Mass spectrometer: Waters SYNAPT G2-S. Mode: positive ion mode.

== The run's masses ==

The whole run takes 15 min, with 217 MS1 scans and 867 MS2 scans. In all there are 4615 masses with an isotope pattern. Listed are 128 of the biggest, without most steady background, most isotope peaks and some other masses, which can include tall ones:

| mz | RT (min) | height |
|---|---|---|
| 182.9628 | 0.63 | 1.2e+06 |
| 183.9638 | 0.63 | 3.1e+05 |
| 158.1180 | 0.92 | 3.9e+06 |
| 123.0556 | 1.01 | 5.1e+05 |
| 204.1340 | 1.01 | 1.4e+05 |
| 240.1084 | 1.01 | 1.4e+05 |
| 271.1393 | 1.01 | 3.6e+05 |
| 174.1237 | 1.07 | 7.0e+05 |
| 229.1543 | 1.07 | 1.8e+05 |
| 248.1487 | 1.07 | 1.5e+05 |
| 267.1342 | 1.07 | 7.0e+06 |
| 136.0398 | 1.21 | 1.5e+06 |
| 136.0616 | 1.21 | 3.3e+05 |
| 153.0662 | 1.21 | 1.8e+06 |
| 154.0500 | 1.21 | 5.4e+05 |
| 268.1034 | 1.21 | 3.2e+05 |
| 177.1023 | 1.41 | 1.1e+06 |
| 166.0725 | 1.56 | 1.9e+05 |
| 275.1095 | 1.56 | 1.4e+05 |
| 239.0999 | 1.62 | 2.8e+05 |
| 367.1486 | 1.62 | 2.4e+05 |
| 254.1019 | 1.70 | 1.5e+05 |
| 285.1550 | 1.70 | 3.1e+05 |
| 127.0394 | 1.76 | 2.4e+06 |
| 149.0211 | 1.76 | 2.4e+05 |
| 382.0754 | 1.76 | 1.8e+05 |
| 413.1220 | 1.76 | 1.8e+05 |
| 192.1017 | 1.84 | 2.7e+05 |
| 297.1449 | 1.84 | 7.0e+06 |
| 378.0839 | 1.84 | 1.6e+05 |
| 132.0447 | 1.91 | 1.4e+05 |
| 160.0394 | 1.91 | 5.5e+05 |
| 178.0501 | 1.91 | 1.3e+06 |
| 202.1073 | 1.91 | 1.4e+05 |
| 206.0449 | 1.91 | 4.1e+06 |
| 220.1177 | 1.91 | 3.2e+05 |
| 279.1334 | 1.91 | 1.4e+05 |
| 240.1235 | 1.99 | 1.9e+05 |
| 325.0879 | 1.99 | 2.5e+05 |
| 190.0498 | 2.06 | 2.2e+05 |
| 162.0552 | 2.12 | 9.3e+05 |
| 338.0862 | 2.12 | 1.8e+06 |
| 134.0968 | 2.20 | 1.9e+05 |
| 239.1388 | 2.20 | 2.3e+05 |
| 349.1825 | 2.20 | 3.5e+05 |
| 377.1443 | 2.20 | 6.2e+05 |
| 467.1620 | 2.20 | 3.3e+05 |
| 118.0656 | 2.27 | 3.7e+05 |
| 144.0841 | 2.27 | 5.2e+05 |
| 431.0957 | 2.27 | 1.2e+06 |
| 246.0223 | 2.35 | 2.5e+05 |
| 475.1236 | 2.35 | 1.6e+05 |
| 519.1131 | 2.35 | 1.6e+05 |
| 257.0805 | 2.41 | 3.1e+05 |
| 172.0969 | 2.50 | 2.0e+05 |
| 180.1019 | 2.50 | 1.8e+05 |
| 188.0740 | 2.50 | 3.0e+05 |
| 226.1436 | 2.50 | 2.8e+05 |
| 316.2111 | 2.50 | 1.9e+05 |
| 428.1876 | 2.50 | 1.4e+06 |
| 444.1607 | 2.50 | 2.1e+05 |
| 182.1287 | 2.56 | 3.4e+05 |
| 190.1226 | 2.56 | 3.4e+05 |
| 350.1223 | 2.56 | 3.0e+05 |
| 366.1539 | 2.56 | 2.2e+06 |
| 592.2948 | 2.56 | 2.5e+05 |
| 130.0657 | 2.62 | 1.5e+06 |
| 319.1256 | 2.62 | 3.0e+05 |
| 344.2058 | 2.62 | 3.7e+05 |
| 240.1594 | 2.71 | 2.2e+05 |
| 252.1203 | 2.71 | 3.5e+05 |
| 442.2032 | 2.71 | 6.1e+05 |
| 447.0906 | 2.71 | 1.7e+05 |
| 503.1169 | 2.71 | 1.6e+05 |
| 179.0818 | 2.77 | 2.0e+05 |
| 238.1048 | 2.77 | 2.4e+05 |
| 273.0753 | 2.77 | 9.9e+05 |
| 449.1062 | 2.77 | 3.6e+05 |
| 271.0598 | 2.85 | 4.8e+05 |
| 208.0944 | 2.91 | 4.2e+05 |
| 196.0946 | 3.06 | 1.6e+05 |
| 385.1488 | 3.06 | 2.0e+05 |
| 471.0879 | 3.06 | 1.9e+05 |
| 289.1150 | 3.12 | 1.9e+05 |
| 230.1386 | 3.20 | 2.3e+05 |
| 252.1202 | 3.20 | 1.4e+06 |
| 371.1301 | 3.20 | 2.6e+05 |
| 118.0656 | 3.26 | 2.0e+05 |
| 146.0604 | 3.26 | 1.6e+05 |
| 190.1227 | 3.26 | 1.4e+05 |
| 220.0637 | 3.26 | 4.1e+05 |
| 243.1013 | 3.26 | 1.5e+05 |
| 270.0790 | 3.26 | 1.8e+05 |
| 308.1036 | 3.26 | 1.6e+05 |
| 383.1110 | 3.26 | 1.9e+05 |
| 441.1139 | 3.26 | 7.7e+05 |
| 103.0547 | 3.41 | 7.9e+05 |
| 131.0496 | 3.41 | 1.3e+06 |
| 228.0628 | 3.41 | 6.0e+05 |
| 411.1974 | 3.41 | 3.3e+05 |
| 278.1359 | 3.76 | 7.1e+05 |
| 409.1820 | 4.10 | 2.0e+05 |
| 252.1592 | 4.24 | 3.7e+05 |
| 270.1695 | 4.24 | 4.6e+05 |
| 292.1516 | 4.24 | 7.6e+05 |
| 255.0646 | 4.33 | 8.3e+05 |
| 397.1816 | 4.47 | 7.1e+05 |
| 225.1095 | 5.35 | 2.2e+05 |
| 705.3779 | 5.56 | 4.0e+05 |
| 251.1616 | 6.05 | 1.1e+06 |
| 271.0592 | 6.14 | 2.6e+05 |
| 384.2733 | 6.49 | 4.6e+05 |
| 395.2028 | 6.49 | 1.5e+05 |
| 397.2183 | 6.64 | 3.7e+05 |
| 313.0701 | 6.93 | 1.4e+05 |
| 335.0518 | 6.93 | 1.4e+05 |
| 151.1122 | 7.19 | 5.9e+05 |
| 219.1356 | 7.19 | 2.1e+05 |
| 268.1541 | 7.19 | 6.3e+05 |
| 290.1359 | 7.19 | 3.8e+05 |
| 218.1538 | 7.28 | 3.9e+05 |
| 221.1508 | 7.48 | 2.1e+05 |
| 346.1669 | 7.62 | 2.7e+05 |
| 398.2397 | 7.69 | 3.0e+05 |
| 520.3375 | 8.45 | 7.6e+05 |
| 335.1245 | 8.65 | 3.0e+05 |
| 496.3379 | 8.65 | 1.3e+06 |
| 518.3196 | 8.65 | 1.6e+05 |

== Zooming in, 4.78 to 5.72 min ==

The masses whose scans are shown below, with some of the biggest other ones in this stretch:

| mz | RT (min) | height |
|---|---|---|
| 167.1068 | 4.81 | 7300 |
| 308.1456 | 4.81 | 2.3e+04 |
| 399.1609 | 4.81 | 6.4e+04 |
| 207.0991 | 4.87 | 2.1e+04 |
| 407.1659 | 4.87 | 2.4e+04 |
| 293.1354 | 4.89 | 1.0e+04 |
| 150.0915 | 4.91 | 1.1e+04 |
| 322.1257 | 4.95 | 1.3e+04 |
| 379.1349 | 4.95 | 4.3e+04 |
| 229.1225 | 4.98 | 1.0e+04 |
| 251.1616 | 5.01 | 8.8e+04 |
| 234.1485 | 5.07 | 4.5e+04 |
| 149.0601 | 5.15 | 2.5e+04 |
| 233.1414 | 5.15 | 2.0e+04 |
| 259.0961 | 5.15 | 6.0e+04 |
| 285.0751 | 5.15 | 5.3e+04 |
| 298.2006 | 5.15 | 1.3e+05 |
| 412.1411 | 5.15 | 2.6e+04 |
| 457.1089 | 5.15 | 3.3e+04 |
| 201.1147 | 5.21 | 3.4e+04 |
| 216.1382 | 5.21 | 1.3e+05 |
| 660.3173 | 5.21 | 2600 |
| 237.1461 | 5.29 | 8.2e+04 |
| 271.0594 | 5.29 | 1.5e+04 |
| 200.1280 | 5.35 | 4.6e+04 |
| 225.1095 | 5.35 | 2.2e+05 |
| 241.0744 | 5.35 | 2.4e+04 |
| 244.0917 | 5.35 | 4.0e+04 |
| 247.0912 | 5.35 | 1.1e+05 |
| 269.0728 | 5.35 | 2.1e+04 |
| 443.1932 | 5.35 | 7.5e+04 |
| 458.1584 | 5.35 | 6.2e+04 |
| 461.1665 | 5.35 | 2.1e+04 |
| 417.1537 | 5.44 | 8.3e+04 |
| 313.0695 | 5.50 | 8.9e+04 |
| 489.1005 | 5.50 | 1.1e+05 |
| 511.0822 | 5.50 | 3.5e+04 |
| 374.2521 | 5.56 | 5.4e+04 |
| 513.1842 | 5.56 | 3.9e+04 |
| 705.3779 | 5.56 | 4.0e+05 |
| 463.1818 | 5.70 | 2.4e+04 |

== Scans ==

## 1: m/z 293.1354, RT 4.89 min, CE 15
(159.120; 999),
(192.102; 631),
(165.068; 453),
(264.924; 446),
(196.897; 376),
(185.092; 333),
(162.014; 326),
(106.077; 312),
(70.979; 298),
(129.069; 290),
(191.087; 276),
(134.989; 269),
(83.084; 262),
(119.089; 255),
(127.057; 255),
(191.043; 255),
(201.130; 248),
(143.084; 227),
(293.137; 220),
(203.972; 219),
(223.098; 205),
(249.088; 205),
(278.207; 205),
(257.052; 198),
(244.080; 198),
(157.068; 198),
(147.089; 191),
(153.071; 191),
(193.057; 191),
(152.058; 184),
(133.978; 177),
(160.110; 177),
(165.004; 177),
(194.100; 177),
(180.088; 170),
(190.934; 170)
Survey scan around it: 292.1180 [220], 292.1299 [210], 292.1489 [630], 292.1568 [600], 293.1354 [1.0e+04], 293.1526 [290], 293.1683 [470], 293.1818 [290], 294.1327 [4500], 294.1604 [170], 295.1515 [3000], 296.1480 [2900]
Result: Low-mass fragments fit 83.084 C6H11+. Formula candidates: C12H25N2O2S2+, score 0.11.

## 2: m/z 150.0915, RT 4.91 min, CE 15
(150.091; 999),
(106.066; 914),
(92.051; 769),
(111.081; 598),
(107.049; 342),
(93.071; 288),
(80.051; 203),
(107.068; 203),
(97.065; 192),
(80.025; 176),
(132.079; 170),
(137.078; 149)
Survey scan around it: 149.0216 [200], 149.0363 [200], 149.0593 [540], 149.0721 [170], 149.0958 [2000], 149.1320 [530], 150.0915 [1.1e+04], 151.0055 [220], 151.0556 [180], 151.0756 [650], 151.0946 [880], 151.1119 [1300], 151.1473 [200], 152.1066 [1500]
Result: Ion formula C9H12NO+; adduct and structure open.
Peak assignments: 80.051 C5H6N+ (C4H6O lost); 92.051 C6H6N+ (C3H6O lost); 93.071 C7H9+ (C2H3NO lost); 97.065 C6H9O+ (C3H3N lost); 106.066 C7H8N+ (C2H4O lost); 107.049 C7H7O+ (C2H5N lost); 111.081 C7H11O+ (C2HN lost); 132.079 C9H10N+ (H2O lost); 150.091 C9H12NO+ precursor

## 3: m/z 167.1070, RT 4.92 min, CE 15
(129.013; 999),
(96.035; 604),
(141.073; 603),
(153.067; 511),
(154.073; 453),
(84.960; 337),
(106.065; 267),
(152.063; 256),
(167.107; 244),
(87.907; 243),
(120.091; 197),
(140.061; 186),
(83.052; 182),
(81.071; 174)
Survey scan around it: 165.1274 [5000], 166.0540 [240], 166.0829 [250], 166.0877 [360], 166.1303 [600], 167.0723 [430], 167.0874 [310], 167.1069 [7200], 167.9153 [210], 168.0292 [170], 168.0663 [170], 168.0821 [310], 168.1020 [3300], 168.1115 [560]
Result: Low-mass fragments fit 106.065 C7H8N+, 81.071 C6H9+.

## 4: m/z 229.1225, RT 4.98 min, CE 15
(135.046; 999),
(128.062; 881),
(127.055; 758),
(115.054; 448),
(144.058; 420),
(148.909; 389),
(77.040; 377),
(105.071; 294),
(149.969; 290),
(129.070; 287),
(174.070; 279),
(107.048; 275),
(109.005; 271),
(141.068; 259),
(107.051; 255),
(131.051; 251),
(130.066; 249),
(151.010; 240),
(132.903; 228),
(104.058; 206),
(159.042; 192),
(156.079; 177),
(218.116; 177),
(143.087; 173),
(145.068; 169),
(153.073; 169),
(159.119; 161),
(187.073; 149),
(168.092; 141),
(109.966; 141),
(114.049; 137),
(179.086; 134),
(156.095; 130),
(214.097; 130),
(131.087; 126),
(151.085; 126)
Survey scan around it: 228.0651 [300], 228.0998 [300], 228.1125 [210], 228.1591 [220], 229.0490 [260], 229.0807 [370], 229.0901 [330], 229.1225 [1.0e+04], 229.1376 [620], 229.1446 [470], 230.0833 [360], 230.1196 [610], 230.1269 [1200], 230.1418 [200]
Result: Tentative composition C15H17O2+. Some main peaks are unassigned, so the spectrum may be mixed.

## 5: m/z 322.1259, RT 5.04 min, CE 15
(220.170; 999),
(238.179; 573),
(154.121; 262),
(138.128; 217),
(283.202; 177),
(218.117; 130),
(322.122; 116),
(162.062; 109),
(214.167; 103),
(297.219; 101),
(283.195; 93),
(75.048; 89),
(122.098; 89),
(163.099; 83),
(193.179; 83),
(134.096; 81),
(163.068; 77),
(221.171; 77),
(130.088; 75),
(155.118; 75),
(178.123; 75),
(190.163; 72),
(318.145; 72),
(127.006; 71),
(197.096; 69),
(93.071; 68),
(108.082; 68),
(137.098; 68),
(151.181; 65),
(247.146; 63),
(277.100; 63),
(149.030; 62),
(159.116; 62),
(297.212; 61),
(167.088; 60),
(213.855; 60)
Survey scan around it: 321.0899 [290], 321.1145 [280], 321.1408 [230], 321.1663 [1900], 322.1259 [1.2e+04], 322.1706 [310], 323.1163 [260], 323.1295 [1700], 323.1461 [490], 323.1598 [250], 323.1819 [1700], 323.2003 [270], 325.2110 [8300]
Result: Low-mass fragments fit 138.128 C9H16N+, 130.088 C6H12NO2+, 122.098 C8H12N+, 108.082 C7H10N+, 93.071 C7H9+.

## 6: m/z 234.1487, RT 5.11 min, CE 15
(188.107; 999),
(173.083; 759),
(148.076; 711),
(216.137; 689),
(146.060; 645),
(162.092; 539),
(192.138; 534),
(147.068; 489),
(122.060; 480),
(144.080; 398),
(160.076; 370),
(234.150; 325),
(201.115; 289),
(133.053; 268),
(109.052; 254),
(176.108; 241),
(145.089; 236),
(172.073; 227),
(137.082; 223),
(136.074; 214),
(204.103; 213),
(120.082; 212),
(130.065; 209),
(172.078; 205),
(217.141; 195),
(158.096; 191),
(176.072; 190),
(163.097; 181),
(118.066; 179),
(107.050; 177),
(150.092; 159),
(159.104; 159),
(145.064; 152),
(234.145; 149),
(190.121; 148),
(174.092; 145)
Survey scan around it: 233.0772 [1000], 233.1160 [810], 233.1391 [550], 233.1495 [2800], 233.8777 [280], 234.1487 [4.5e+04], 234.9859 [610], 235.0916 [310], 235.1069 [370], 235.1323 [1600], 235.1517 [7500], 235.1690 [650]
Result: Ion formula C14H20NO2+; adduct and structure open.
Peak assignments: 107.050 C7H7O+; 118.066 C8H8N+; 120.082 C8H10N+; 122.060 C7H8NO+; 130.065 C9H8N+; 136.074 C8H10NO+ (C6H10O lost); 144.080 C10H10N+ (C4H10O2 lost); 145.064 C10H9O+ (C4H11NO lost); 146.060 C9H8NO+ (C5H12O lost); 148.076 C9H10NO+ (C5H10O lost); 150.092 C9H12NO+ (C5H8O lost); 158.096 C11H12N+ (C3H8O2 lost); 160.076 C10H10NO+ (C4H10O lost); 162.092 C10H12NO+ (C4H8O lost); 174.092 C11H12NO+ (C3H8O lost); 176.108 C11H14NO+ (C3H6O lost); 188.107 C12H14NO+ (C2H6O lost); 190.121 C12H16NO+ (C2H4O lost); 192.138 C12H18NO+ (C2H2O lost); 204.103 C12H14NO2+ (C2H6 lost); 216.137 C14H18NO+ (H2O lost); 234.150 C14H20NO2+ precursor

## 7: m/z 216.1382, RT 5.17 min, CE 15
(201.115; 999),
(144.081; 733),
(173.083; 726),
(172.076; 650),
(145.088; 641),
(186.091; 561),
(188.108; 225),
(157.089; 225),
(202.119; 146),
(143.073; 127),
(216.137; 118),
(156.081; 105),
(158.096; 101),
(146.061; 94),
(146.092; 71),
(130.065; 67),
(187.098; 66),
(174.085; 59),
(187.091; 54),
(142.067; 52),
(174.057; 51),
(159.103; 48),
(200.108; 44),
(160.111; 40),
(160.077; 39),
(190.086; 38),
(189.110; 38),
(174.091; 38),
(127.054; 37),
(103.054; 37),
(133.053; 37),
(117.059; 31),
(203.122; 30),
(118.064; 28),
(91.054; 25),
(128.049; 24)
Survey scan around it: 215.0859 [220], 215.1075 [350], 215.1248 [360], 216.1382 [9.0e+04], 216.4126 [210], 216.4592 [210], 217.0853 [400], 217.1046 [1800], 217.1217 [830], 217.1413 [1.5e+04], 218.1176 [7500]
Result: Ion formula C14H18NO+; adduct and structure open.
Peak assignments: 130.065 C9H8N+ (C5H10O lost); 142.067 C10H8N+ (C4H10O lost); 144.081 C10H10N+ (C4H8O lost); 146.061 C9H8NO+ (C5H10 lost); 156.081 C11H10N+ (C3H8O lost); 158.096 C11H12N+ (C3H6O lost); 160.111 C11H14N+ (C3H4O lost); 172.076 C11H10NO+ (C3H8 lost); 186.091 C12H12NO+ (C2H6 lost); 188.108 C12H14NO+ (C2H4 lost); 200.108 C13H14NO+ (CH4 lost); 216.137 C14H18NO+ precursor

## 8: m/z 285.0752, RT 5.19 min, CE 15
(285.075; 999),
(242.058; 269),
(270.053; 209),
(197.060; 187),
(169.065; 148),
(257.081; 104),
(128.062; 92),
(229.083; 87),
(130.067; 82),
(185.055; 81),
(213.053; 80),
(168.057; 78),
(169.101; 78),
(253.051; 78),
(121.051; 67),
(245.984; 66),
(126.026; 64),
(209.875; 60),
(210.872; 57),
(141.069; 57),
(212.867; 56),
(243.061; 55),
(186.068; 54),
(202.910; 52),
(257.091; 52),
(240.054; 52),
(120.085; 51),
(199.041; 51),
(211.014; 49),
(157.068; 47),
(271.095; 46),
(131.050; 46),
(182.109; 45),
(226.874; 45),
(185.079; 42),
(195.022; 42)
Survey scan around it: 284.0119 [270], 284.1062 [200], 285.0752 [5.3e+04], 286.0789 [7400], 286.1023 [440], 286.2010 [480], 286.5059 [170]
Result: Ion formula C16H13O5+; adduct and structure open.

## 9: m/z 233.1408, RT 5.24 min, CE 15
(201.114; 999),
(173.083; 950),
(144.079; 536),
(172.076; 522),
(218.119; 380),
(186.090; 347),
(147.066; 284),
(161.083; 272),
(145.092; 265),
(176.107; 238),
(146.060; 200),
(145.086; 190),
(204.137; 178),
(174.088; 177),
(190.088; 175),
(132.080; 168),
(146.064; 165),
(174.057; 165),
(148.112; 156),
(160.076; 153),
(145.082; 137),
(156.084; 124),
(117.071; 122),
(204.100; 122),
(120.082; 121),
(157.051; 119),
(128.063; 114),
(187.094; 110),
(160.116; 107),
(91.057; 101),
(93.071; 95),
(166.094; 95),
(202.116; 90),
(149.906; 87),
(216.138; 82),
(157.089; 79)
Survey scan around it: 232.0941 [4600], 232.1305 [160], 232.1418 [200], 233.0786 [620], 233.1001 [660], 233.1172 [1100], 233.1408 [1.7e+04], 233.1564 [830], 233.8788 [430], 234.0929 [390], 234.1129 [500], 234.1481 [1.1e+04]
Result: Neutral losses: CH4O to 201.114. Low-mass fragments fit 148.112 C10H14N+, 120.082 C8H10N+.

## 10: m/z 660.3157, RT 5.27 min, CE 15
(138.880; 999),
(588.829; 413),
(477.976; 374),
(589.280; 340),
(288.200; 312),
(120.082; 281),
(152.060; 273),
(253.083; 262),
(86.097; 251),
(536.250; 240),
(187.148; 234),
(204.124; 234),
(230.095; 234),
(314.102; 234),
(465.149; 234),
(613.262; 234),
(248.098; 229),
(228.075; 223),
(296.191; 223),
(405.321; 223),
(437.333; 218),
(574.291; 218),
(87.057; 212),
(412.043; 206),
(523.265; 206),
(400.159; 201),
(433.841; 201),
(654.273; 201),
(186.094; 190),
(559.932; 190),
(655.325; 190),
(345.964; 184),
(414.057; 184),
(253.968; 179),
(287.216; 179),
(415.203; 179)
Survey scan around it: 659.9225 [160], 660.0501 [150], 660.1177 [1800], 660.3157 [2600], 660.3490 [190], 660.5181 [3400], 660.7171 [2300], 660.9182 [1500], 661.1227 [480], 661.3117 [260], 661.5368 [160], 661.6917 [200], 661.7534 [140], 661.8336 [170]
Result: Low-mass fragments fit 120.082 C8H10N+, 87.057 C3H7N2O+, 86.097 C5H12N+. Often a marker: 120.082 (phenylalanine immonium), 86.097 (leucine or isoleucine immonium); isomers are possible. The spectrum may be mixed.

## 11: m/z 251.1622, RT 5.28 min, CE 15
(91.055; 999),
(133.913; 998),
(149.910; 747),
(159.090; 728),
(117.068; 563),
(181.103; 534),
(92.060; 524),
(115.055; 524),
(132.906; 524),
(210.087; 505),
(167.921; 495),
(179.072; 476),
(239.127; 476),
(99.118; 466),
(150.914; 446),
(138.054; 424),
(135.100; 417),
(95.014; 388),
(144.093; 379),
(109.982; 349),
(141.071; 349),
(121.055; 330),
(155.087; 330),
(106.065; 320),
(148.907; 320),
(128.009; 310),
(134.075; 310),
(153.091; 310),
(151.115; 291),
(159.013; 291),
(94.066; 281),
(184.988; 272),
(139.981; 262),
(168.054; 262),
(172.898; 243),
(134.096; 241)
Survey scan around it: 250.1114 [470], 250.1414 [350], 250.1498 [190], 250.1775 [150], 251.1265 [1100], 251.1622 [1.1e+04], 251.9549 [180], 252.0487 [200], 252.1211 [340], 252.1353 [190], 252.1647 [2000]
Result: Low-mass fragments fit 99.118 C7H15+, 91.055 C7H7+. Often a marker: 91.055 (benzyl or tropylium); isomers are possible.

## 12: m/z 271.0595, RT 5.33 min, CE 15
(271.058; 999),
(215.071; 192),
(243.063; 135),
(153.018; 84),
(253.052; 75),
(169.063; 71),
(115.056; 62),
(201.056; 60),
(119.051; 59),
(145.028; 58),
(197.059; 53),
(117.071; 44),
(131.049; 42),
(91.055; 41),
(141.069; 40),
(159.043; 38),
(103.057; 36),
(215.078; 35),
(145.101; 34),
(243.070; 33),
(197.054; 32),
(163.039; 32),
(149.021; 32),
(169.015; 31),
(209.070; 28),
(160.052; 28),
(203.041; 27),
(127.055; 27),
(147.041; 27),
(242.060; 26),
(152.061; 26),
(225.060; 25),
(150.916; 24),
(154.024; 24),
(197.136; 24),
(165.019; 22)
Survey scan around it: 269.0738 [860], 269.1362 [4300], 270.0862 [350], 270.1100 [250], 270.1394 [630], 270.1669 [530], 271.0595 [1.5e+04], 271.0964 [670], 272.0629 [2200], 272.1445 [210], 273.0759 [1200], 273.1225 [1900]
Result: Ion formula C15H11O5+; adduct and structure open.
Peak assignments: 91.055 C7H7+; 127.055 C10H7+; 131.049 C9H7O+; 141.069 C11H9+; 145.028 C9H5O2+; 153.018 C7H5O4+; 163.039 C9H7O3+; 165.019 C8H5O4+; 169.063 C12H9O+; 197.059 C13H9O2+ (C2H2O3 lost); 201.056 C12H9O3+ (C3H2O2 lost); 215.071 C13H11O3+ (C2O2 lost); 243.063 C14H11O4+ (CO lost); 253.052 C15H9O4+ (H2O lost); 271.058 C15H11O5+ precursor

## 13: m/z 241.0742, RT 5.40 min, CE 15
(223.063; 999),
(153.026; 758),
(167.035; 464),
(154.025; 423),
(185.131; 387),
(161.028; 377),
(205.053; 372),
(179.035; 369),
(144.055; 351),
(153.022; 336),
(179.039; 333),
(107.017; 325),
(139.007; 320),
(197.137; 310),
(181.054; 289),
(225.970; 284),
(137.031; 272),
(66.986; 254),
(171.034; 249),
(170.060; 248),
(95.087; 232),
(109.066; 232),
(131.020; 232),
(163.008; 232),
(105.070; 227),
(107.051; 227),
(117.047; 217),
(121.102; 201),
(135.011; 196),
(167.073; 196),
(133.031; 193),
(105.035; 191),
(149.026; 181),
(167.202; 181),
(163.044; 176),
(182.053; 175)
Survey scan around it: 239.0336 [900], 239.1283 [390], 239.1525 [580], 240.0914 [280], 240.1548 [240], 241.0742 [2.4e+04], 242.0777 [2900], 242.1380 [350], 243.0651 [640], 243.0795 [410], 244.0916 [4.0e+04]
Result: Neutral losses: H2O to 223.063, 2 H2O to 205.053, C2H4O2 to 181.054, C2H2O3 to 167.073. Low-mass fragments fit 121.102 C9H13+, 105.070 C8H9+.

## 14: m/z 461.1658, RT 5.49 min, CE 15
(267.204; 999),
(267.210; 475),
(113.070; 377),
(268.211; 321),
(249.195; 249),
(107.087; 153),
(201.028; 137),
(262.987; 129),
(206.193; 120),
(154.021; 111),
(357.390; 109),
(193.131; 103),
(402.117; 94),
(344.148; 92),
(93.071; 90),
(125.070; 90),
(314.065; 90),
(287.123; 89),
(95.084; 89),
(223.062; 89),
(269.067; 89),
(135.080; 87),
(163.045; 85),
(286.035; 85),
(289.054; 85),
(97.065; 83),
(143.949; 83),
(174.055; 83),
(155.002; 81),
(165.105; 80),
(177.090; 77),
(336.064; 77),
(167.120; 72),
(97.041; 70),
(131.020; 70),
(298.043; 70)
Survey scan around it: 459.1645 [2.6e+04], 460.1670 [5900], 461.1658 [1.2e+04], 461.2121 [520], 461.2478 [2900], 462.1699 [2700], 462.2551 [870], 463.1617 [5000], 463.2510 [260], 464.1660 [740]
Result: Low-mass fragments fit 107.087 C8H11+, 97.041 C4H5N2O+, 93.071 C7H9+.

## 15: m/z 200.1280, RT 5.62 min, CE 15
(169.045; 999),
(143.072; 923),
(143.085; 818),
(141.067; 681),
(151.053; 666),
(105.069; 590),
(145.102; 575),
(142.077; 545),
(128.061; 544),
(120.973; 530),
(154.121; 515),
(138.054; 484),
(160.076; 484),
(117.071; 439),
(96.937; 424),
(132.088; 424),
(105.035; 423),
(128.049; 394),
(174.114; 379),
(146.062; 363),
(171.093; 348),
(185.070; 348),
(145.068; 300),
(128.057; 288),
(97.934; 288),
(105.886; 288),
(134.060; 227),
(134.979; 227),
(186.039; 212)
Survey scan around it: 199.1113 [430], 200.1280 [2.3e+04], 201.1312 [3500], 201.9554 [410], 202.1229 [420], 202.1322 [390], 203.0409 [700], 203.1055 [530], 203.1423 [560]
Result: Tentative composition C10H18NO3+. Some main peaks are unassigned, so the spectrum may be mixed.

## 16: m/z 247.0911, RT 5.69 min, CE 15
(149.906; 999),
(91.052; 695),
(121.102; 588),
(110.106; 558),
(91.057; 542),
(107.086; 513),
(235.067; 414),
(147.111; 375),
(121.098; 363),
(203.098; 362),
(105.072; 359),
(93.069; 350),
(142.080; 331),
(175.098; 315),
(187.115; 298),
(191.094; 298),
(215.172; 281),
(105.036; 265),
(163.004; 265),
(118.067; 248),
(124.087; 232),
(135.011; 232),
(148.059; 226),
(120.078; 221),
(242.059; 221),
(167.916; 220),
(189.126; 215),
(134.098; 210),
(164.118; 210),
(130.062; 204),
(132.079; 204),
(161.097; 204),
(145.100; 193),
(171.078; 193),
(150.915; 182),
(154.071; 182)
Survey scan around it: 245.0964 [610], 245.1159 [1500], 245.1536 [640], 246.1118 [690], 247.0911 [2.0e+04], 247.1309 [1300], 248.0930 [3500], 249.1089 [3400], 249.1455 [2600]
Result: Low-mass fragments fit 121.102 C9H13+, 107.086 C8H11+.

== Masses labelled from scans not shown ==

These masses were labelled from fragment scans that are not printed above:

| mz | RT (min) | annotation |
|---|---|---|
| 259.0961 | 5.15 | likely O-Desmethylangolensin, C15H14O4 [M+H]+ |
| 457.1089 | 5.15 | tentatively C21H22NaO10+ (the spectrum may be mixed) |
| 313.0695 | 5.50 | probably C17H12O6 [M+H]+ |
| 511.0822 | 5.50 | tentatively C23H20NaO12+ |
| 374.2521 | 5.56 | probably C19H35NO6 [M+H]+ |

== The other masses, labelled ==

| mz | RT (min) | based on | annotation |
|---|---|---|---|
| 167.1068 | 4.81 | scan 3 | unassigned |
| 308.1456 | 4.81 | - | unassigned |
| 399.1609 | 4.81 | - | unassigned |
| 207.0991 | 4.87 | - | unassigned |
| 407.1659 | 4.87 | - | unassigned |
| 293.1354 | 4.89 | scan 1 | unassigned |
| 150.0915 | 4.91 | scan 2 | C9H12NO+ |
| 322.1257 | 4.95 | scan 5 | unassigned |
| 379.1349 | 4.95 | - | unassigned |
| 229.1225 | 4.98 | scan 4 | tentatively C15H17O2+ (the spectrum may be mixed) |
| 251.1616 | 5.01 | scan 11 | unassigned |
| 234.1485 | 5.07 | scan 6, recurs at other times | C14H20NO2+ (perhaps background, or a peak's tail) |
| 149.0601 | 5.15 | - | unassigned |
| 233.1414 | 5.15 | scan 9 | unassigned |
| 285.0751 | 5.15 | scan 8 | probably C16H13O5+ |
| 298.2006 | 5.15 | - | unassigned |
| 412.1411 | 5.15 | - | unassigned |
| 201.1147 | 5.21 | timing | probably an in-source fragment of the molecule that gives 216.1382 (C14H18NO+) |
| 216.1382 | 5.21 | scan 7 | C14H18NO+ |
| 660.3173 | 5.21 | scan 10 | unassigned |
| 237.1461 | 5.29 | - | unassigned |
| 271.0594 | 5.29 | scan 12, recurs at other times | C15H11O5+ (perhaps background, or a peak's tail) |
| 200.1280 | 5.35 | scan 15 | tentatively C10H18NO3+ (the spectrum may be mixed) |
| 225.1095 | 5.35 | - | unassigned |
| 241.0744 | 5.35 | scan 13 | unassigned |
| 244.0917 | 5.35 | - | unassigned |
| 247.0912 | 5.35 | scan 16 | unassigned |
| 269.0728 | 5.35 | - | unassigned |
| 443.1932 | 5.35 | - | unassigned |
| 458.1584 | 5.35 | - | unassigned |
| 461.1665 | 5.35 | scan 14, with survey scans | probably an isotope peak of 459.1645 |
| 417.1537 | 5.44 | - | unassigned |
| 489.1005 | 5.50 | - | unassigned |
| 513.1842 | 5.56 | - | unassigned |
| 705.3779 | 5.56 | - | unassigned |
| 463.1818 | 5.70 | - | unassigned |